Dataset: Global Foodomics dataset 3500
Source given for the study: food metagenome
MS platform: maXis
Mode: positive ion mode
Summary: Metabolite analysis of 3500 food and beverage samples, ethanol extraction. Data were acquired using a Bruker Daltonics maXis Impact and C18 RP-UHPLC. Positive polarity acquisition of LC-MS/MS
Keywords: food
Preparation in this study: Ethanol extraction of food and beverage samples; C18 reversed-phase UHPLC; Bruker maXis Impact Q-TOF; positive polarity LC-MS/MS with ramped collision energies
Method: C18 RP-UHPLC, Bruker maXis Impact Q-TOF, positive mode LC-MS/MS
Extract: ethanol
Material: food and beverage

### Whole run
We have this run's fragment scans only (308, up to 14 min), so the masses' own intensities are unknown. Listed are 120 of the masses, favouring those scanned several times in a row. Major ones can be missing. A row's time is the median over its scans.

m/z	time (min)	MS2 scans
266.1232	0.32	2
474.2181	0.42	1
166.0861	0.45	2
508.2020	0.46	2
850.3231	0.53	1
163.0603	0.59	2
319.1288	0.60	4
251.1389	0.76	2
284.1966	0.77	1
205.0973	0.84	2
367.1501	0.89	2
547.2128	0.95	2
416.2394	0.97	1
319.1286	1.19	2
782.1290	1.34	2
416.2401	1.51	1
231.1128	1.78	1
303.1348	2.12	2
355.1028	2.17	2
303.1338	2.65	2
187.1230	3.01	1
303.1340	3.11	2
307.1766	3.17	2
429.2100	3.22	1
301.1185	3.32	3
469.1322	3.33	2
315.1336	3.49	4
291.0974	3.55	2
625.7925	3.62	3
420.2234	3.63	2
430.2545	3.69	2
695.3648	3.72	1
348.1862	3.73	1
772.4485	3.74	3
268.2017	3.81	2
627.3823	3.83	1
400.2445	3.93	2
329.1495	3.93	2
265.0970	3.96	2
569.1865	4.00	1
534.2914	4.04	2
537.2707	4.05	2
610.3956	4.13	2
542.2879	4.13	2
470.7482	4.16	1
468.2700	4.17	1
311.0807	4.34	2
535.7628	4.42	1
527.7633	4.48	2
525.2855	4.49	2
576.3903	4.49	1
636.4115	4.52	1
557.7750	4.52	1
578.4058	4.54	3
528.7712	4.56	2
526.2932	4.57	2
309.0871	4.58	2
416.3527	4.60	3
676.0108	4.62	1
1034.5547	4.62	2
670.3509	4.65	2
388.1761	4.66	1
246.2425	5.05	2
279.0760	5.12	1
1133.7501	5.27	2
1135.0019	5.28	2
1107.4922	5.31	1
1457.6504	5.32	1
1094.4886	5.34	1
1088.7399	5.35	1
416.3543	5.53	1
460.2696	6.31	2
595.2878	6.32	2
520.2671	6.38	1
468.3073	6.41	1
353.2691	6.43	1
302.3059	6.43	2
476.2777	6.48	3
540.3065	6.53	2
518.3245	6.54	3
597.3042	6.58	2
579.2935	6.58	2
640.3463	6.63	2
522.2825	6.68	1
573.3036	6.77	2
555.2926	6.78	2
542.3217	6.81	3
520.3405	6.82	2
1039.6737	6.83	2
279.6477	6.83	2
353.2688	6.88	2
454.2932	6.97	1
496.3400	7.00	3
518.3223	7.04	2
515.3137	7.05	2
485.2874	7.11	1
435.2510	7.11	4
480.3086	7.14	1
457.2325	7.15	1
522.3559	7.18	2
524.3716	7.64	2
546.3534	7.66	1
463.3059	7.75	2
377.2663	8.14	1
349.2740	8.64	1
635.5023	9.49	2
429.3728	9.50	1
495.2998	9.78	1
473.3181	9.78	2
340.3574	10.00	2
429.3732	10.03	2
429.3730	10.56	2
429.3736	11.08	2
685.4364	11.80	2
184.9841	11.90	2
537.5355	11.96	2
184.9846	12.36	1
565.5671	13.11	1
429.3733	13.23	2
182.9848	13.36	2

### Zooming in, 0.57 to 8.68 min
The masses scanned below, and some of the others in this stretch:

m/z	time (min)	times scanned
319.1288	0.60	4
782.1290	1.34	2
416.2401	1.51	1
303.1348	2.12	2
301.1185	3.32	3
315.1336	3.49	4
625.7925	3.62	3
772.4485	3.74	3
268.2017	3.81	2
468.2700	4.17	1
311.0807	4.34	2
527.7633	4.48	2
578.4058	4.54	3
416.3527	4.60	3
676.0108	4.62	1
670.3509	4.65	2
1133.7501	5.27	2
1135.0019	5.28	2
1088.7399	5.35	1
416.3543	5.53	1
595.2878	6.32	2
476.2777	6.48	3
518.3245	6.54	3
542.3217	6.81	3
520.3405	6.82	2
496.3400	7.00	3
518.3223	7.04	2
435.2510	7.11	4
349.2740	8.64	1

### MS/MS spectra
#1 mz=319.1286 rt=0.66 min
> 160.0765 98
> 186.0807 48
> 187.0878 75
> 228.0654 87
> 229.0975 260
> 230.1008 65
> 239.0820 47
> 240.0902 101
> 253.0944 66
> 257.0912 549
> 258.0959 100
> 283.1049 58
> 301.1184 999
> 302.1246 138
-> Assigned product ions: 301.1184 C16H17N2O4+, 257.0912 C14H13N2O3+, 239.0820 C14H11N2O2+, 229.0975 C13H13N2O2+, 228.0654 C13H10NO3+. Likely formula C16H18N2O5 ([M+H]+, ion C16H19N2O5+). Confidence 0.84.

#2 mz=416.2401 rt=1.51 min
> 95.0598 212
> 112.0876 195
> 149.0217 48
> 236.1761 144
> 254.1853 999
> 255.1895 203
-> Assigned ions: 254.1853 C13H24N3O2+, 236.1761 C13H22N3O+, 112.0876 C5H10N3+, 95.0598 C5H7N2+. Likely formula C19H33N3O7 ([M+H]+, ion C19H34N3O7+). Confidence 0.81.

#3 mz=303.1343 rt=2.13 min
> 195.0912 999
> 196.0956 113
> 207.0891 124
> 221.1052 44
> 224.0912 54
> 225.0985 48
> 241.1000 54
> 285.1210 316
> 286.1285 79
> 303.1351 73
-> Assigned ions: 224.0912 C11H14NO4+, 195.0912 C13H11N2+. [M+H]+ of C16H18N2O4; best candidate, uncertain: Aspergillspin B, OCC(O)C(O)CC(O)c1nccc2c1[nH]c1ccccc12. Confidence 0.63. Likely class: Harmala alkaloids.
Ranked candidates for C16H18N2O4 [M+H]+: Aspergillspin B, OCC(O)C(O)CC(O)c1nccc2c1[nH]c1ccccc12, p=0.63 | not listed, p=0.37

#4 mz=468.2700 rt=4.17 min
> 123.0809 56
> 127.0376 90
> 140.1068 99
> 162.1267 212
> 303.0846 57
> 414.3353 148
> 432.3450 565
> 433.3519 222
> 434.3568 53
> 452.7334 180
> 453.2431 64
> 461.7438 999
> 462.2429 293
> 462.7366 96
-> By mass alone: 162.1267 C11H16N+, 140.1068 C8H14NO+, 123.0809 C8H11O+.

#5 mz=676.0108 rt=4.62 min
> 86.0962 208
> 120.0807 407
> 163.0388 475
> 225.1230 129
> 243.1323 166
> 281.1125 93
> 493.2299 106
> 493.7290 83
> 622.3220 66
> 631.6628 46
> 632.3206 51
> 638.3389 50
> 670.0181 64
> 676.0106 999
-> By mass alone: 120.0807 C8H10N+, 86.0962 C5H12N+.

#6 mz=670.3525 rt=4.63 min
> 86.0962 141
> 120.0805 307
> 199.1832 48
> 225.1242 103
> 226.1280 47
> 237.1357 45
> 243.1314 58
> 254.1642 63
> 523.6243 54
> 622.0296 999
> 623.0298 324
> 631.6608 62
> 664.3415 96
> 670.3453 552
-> By mass alone: 120.0805 C8H10N+, 86.0962 C5H12N+.

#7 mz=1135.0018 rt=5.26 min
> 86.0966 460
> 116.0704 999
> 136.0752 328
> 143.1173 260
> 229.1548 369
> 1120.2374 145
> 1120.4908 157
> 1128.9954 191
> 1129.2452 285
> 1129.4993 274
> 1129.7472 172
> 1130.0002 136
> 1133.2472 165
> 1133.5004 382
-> By mass alone: 116.0704 C5H10NO2+, 86.0966 C5H12N+.

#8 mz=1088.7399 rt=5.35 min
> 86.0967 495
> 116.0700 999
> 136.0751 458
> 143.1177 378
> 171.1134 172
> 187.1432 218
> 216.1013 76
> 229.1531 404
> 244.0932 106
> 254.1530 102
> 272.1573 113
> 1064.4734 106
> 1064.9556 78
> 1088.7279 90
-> By mass alone: 143.1177 C7H15N2O+, 116.0700 C5H10NO2+, 86.0967 C5H12N+.

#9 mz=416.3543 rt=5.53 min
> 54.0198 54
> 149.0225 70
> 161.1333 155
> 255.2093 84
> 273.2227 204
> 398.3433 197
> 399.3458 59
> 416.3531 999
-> Ion formula probably C27H46NO2+. A better scan would help confirm this.

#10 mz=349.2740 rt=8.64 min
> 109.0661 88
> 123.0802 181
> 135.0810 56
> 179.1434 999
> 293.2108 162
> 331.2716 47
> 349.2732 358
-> Peaks explained: 293.2108 C18H29O3+, 179.1434 C12H19O+, 135.0810 C9H11O+, 123.0802 C8H11O+. Tentatively 12,15-Epoxy-13,14-dimethyleicosa-10,12,14-trienoic acid, CCCCCc1oc(C=CCCCCCCCCC(=O)O)c(C)c1C or a related isomer (C22H36O3, [M+H]+). Confidence 0.51.
Ranked candidates for C22H36O3 [M+H]+: 12,15-Epoxy-13,14-dimethyleicosa-10,12,14-trienoic acid, CCCCCc1oc(C=CCCCCCCCCC(=O)O)c(C)c1C, p=0.31 | 10-(4-octylfuran-3-yl)dec-8-enoic acid, CCCCCCCCc1cocc1CC=CCCCCCCC(=O)O, p=0.04 | not listed, p=0.65

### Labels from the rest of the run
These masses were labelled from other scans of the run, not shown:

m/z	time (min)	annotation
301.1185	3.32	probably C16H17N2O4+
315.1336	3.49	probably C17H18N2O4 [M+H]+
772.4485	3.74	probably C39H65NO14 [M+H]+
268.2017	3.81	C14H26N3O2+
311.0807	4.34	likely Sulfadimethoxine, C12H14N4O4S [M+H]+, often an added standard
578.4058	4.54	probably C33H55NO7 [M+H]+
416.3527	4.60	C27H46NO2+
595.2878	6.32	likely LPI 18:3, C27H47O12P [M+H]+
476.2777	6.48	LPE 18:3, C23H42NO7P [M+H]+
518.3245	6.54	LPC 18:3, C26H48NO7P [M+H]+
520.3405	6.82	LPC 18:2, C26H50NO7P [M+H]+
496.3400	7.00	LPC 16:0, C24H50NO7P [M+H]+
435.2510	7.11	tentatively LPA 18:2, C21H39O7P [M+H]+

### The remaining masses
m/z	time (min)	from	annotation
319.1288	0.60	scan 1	probably C16H18N2O5 [M+H]+
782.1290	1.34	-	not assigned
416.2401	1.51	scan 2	probably C19H33N3O7 [M+H]+
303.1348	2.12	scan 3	tentatively Aspergillspin B, C16H18N2O4 [M+H]+
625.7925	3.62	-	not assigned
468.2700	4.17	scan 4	not assigned
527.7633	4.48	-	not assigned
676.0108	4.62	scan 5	not assigned
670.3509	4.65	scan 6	not assigned
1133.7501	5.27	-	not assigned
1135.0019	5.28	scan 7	not assigned
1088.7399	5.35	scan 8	not assigned
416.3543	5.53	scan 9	tentatively C27H46NO2+
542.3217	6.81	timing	probably [M+Na]+ of the molecule that gives 520.3405 (LPC 18:2)
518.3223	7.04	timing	probably [M+Na]+ of the molecule that gives 496.3400 (LPC 16:0)
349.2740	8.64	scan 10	tentatively 12,15-Epoxy-13,14-dimethyleicosa-10,12,14-trienoic acid or an isomer, C22H36O3 [M+H]+

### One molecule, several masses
- At 6.82 min, 2 masses probably come from one molecule, LPC 18:2 (C26H50NO7P): 520.3405 [M+H]+ and 542.3217 [M+Na]+.
- At 7.00 min, 2 masses probably come from one molecule, LPC 16:0 (C24H50NO7P): 496.3400 [M+H]+ and 518.3223 [M+Na]+.